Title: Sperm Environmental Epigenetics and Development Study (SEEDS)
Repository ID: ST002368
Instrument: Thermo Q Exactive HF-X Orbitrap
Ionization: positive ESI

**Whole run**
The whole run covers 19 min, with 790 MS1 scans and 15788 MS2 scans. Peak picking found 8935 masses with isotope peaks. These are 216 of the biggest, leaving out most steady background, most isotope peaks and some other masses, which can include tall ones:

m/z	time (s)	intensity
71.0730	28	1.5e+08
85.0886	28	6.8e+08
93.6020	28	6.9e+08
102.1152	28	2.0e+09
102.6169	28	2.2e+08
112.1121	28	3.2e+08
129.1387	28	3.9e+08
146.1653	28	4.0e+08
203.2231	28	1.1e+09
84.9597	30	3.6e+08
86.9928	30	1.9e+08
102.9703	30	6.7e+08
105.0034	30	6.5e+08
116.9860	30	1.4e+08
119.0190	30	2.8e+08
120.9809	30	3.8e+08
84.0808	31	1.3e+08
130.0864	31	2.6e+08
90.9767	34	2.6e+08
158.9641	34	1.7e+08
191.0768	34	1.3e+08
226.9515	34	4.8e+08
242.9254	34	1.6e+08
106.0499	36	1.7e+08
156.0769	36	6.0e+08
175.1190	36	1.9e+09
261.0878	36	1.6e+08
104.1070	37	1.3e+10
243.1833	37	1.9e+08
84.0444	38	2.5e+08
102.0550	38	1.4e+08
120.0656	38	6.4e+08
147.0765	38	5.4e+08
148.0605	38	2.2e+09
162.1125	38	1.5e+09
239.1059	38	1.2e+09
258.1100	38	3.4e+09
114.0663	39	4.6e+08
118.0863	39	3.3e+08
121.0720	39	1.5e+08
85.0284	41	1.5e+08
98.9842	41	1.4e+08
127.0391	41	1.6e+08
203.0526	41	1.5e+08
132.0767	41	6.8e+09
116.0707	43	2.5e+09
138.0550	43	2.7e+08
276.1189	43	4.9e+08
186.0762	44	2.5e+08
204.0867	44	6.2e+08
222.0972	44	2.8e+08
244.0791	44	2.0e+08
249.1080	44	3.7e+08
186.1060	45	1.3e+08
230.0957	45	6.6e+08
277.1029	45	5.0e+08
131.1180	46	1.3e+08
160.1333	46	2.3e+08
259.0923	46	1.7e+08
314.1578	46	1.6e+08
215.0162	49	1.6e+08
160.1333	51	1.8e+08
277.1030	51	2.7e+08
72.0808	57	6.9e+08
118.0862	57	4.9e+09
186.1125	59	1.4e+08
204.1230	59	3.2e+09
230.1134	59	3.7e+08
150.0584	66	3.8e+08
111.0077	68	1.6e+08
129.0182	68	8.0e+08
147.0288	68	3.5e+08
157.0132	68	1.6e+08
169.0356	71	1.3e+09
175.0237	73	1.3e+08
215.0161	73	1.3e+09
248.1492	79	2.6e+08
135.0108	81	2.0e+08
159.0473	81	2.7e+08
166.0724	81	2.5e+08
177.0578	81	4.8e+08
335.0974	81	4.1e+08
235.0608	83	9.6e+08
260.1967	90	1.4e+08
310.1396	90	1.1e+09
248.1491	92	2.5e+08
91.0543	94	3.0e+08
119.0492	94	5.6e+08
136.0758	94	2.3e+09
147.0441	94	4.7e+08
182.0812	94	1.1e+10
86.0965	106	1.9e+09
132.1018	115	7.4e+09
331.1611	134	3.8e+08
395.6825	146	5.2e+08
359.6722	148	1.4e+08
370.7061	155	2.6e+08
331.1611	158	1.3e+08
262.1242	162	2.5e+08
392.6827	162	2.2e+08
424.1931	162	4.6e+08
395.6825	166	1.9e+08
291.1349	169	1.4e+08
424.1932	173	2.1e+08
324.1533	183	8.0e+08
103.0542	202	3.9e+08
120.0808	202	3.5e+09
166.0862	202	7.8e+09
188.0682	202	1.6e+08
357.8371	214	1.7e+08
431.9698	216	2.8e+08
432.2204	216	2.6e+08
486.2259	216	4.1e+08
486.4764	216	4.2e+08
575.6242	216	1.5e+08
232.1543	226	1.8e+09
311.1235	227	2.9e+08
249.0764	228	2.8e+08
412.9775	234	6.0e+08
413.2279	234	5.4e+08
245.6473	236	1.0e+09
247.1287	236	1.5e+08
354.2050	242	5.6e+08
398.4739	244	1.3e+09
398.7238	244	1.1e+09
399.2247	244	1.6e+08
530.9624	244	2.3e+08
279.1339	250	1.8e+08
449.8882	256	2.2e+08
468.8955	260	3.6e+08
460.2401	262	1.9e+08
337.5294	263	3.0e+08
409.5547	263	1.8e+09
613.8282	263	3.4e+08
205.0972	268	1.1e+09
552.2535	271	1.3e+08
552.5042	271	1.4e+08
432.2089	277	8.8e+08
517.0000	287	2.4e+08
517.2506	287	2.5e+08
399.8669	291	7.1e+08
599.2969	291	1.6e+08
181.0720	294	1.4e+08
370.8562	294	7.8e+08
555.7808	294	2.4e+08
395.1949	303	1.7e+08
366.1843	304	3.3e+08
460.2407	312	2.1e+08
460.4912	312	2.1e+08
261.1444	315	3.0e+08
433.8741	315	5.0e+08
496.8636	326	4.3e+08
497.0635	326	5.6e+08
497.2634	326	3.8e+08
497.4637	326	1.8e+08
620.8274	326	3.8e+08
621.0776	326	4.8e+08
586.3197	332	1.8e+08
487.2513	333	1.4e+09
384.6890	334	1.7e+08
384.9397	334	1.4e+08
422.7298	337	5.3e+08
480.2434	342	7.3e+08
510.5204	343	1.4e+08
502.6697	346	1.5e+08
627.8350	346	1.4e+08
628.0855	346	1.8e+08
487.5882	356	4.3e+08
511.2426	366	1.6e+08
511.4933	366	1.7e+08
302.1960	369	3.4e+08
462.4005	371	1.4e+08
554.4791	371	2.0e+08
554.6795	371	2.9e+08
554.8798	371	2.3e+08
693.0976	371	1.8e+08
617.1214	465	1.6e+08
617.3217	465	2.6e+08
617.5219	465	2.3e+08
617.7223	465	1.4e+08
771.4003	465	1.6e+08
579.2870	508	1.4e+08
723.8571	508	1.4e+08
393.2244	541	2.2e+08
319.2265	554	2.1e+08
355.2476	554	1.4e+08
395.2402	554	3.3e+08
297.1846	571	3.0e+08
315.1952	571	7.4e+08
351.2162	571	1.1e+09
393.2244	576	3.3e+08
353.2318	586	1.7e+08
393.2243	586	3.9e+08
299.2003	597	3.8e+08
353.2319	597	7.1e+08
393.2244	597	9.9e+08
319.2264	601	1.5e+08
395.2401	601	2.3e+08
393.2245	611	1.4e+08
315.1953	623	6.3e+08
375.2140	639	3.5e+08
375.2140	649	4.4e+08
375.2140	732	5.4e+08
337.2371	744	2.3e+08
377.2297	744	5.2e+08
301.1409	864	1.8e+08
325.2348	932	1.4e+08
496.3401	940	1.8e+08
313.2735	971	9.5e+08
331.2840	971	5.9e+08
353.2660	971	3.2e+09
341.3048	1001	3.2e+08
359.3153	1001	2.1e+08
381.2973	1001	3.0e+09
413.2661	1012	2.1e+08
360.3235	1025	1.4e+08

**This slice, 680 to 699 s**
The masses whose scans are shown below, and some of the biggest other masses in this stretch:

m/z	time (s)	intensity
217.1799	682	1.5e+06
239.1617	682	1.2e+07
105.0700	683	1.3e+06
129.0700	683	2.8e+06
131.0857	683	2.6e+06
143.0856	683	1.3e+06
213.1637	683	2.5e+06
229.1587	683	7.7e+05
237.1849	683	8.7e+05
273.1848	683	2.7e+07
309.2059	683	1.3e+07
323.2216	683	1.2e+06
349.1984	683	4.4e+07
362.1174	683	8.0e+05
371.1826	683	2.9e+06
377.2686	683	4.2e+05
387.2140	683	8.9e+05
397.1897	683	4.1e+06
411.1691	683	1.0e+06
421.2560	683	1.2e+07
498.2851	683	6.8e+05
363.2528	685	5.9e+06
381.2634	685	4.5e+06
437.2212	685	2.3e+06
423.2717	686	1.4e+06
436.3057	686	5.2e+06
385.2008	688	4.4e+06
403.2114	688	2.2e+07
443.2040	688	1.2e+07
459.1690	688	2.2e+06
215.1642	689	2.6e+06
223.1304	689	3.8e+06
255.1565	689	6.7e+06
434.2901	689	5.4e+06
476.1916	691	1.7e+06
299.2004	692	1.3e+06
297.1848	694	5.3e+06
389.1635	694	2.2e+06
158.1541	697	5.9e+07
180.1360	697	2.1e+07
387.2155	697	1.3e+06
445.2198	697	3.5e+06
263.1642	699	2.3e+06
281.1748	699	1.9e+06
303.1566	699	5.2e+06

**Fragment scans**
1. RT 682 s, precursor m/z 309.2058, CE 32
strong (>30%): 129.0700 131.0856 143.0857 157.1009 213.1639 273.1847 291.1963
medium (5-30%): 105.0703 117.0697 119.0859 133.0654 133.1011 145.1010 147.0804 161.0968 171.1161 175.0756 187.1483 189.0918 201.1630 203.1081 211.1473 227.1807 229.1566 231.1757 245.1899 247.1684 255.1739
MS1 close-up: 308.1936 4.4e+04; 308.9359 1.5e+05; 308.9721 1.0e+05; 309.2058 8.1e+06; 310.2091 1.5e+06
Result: Likely 2,3-dinor-15-F2t-IsoP, CCCCCC(O)C=CC1C(O)CC(O)C1CC=CCC(=O)O or a close isomer (C18H30O5, [M+H-H2O]+).
Fragment ions: 105.0703: C8H9+; 117.0697: C9H9+; 119.0859: C9H11+; 129.0700: C10H9+; 131.0856: C10H11+; 133.0654: C9H9O+; 133.1011: C10H13+; 143.0857: C11H11+; 145.1010: C11H13+; 147.0804: C10H11O+; 157.1009: C12H13+; 161.0968: C11H13O+; 187.1483: C14H19+; 201.1630: C15H21+; 211.1473: C16H19+; 213.1639: C16H21+; 245.1899: C17H25O+ (CH2O2 + H2O lost); 255.1739: C18H23O+ (3 H2O lost); 273.1847: C18H25O2+ (2 H2O lost); 291.1963: C18H27O3+ (H2O lost)
Ranked candidates for C18H30O5 [M+H-H2O]+: 2,3-dinor-15-F2t-IsoP, CCCCCC(O)C=CC1C(O)CC(O)C1CC=CCC(=O)O: 47%; other: 53%

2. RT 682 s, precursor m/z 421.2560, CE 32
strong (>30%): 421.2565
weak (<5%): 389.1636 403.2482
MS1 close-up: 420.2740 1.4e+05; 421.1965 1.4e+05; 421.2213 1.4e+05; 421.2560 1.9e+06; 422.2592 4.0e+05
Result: Ion formula probably C22H38NaO6+. This scan alone may not settle the call.

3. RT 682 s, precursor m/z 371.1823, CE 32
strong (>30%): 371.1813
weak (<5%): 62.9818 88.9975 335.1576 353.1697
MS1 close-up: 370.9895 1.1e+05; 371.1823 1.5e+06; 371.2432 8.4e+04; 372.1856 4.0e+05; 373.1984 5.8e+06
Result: Ion formula probably C20H28NaO5+. This scan alone may not settle the call.

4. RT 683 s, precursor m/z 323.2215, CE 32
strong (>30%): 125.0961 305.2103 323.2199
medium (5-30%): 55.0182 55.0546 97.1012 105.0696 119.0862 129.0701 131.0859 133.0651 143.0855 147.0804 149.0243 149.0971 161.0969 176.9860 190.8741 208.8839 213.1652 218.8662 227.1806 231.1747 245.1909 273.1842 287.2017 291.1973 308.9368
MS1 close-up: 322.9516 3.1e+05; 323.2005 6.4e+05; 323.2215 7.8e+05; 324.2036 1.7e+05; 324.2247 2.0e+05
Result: Neutral losses: H2O to 305.2103. Candidate ion formulas, none certain: C19H31O4+, score 0.95. If C19H31O4+: assigned product ions: 305.2103 C19H29O3+, 287.2017 C19H27O2+, 273.1842 C18H25O2+, 245.1909 C17H25O+, 231.1747 C16H23O+, 227.1806 C17H23+, 161.0969 C11H13O+, 149.0971 C10H13O+, 149.0243 C8H5O3+, 147.0804 C10H11O+, 143.0855 C11H11+, 133.0651 C9H9O+, 131.0859 C10H11+, 129.0701 C10H9+, 125.0961 C8H13O+, 119.0862 C9H11+, 105.0696 C8H9+, 97.1012 C7H13+, 55.0546 C4H7+, 55.0182 C3H3O+. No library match. The spectrum may be mixed.

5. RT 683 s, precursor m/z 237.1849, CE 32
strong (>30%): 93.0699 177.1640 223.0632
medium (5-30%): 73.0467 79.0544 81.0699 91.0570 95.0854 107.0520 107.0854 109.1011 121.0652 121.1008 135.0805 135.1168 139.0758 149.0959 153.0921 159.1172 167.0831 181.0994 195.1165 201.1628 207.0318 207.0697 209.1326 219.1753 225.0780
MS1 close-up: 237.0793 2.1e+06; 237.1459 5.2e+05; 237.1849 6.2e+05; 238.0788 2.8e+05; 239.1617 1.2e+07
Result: Ion C15H25O2+, likely [M+H]+ of C15H24O2; structure open. The spectrum may be mixed.

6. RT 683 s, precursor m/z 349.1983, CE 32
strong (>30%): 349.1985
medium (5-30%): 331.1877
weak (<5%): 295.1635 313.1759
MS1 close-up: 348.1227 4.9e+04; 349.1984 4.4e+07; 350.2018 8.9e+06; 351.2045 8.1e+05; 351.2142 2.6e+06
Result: Ion formula probably C18H30NaO5+. This scan alone may not settle the call.
Fragment ions: 331.1877: C18H28NaO4+ (H2O lost); 349.1985: C18H30NaO5+ precursor

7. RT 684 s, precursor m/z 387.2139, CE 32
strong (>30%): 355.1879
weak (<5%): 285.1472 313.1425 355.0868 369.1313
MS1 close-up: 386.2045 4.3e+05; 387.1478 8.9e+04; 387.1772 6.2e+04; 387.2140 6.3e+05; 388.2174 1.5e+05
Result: Ion formula probably C21H32NaO5+. This scan alone may not settle the call.
Fragment ions: 355.1879: C20H28NaO4+ (CH4O lost)

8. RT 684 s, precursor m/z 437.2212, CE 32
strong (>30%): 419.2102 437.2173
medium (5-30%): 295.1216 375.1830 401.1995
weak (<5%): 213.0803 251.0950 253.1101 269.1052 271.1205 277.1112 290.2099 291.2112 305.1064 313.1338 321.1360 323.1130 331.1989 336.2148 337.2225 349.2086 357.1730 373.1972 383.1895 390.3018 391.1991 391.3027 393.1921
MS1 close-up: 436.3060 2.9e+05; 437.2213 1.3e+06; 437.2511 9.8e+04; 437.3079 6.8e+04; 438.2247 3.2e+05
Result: Neutral losses: H2O to 419.2102, 2 H2O to 401.1995, 3 H2O to 383.1895. No formula scored well. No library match.

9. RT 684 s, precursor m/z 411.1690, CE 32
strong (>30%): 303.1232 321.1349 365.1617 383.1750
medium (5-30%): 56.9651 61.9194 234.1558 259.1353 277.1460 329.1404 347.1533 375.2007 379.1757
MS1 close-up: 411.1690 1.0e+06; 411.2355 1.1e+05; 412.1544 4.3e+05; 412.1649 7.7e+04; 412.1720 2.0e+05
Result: Neutral losses: CO to 383.1750, CH2O2 + H2O to 347.1533. No formula scored well. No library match.

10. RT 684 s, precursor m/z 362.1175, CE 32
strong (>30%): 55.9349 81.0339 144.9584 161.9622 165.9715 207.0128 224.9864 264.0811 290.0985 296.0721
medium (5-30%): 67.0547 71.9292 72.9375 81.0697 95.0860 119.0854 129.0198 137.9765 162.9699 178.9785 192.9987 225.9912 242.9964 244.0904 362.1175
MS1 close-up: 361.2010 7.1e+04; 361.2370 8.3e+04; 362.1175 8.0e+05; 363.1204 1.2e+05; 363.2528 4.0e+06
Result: Reads as iron adduct ion (FeC18H26O4+).

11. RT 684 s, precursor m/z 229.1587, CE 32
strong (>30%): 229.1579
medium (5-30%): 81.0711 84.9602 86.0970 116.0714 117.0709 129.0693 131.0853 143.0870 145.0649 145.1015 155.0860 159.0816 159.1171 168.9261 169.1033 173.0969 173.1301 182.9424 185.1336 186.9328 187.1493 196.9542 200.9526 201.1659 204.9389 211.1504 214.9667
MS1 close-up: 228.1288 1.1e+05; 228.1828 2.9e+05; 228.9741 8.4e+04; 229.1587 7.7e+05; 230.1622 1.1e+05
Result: Neutral losses: C2H2O to 187.1493, C4H8 to 173.0969. By mass alone: 159.1171 C12H15+, 155.0860 C12H11+, 145.1015 C11H13+, 131.0853 C10H11+. No formula scored well. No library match.

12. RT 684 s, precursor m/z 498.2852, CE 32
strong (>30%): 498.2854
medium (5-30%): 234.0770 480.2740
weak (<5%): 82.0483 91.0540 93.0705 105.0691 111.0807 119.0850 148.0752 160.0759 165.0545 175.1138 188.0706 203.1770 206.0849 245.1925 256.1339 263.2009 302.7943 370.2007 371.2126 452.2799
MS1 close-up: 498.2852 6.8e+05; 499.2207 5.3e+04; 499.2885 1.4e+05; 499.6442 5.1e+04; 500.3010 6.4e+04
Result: Ion formula probably C29H40NO6+.
Fragment ions: 91.0540: C7H7+; 93.0705: C7H9+; 105.0691: C8H9+; 111.0807: C7H11O+; 119.0850: C9H11+; 148.0752: C9H10NO+; 160.0759: C10H10NO+; 165.0545: C9H9O3+; 188.0706: C11H10NO2+; 234.0770: C12H12NO4+; 256.1339: C16H18NO2+; 263.2009: C17H27O2+; 370.2007: C22H28NO4+; 452.2799: C28H38NO4+ (CH2O2 lost); 480.2740: C29H38NO5+ (H2O lost); 498.2854: C29H40NO6+ precursor
Ranked candidates for C29H39NO6 [M+H]+: CC1=CC(=O)C2CC(=O)C3C(C)(CC45OC(=O)CC3(C)C4(C)CCC34CC(O)C(C)C(CN35)O4)C2C1: 12%; 30-hydroxynorzoanthamine, CC1=CC(=O)C2CC(=O)C3C(C)(CC45OC(=O)CC3(C)C4(C)CCC34CC(CO)CC(CN35)O4)C2C1: 6%; 3-hydroxynorzoanthamine, CC1=CC(=O)C2CC(=O)C3C(C)(CC45OC(=O)CC3(C)C4(C)CCC34CC(C)C(O)C(CN35)O4)C2C1: 6%; other: 76%

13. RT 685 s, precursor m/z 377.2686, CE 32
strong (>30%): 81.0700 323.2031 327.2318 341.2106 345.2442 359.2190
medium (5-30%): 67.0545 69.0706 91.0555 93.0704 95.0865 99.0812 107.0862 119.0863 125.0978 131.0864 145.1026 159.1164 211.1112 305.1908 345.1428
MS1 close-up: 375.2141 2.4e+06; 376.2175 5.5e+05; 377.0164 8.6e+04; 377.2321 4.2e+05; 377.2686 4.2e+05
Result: The ion is C23H37O4+. This scan alone may not settle the call. The spectrum may be mixed.

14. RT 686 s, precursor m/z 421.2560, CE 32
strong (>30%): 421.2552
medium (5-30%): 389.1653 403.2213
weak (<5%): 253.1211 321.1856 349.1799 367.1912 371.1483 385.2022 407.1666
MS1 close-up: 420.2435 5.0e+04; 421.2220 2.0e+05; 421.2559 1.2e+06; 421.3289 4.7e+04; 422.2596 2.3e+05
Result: Ion formula probably C22H38NaO6+. This scan alone may not settle the call.

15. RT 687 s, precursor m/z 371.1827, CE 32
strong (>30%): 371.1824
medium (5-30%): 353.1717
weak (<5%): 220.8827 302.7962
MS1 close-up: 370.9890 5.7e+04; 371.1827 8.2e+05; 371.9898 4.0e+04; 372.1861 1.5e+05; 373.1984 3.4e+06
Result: Ion C20H28NaO5+, likely [M+Na]+ of C20H28O5; structure open.
Fragment ions: 353.1717: C20H26NaO4+ (H2O lost); 371.1824: C20H28NaO5+ precursor

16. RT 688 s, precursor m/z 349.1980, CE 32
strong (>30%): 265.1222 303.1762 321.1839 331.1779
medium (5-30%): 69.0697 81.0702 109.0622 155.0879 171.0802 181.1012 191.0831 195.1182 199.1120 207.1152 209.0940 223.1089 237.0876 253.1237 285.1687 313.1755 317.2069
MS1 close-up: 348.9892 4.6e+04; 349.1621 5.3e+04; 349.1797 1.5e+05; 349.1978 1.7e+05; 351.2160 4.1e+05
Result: Ion formula probably C18H30NaO5+. This scan alone may not settle the call. The spectrum may be mixed.

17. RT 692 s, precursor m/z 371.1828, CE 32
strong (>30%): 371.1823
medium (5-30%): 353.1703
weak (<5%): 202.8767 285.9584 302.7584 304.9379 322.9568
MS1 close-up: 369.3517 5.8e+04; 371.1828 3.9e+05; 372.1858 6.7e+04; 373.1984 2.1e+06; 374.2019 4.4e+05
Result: Ion formula probably C20H28NaO5+. This scan alone may not settle the call.

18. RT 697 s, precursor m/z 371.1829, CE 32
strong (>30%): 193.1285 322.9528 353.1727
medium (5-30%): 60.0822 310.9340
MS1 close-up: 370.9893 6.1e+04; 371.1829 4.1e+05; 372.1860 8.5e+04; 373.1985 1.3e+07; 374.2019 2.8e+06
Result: Ion C20H28NaO5+, likely [M+Na]+ of C20H28O5; structure open.

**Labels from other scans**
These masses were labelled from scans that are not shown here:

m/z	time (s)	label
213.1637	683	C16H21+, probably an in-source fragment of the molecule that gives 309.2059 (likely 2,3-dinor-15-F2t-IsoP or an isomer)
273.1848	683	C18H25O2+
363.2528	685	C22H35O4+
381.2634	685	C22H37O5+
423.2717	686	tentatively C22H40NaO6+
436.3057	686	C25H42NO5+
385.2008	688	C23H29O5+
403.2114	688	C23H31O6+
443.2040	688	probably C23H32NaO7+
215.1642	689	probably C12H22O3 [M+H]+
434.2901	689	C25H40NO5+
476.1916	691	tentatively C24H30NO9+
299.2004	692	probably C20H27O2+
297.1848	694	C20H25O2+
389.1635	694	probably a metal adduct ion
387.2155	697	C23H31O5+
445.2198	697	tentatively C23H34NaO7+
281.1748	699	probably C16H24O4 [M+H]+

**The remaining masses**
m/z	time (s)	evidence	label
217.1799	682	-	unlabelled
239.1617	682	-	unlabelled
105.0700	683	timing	probably an in-source fragment of the molecule that gives 309.2059 (likely 2,3-dinor-15-F2t-IsoP or an isomer)
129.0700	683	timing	probably an in-source fragment of the molecule that gives 309.2059 (likely 2,3-dinor-15-F2t-IsoP or an isomer)
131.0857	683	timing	probably an in-source fragment of the molecule that gives 309.2059 (likely 2,3-dinor-15-F2t-IsoP or an isomer)
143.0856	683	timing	probably an in-source fragment of the molecule that gives 309.2059 (likely 2,3-dinor-15-F2t-IsoP or an isomer)
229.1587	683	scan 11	unlabelled
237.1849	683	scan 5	probably C15H24O2 [M+H]+ (the spectrum may be mixed)
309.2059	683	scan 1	likely 2,3-dinor-15-F2t-IsoP or an isomer, C18H30O5 [M+H-H2O]+
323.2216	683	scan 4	unlabelled
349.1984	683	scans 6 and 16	tentatively C18H30NaO5+
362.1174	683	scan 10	probably an iron adduct ion
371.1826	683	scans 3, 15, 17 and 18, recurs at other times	probably C20H28O5 [M+Na]+ (perhaps background, or a peak's tail)
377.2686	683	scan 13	probably C23H37O4+ (the spectrum may be mixed)
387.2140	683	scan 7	tentatively C21H32NaO5+
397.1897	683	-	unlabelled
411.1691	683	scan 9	unlabelled
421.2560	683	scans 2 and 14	tentatively C22H38NaO6+
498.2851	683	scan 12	tentatively C29H40NO6+
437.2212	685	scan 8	unlabelled
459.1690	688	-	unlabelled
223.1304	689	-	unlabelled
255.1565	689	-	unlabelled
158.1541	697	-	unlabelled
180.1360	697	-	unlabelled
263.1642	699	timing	probably [M+H-H2O]+ of the molecule that gives 281.1748 (C16H24O4)
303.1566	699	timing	probably [M+Na]+ of the molecule that gives 281.1748 (C16H24O4)

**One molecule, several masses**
- At 683 s, 6 masses probably come from one molecule, likely 2,3-dinor-15-F2t-IsoP or an isomer (C18H30O5): 309.2059 [M+H-H2O]+, 105.0700 fragment, 129.0700 fragment, 131.0857 fragment, 143.0856 fragment and 213.1637 fragment.
- At 699 s, 3 masses probably come from one molecule, C16H24O4: 281.1748 [M+H]+, 303.1566 [M+Na]+ and 263.1642 [M+H-H2O]+.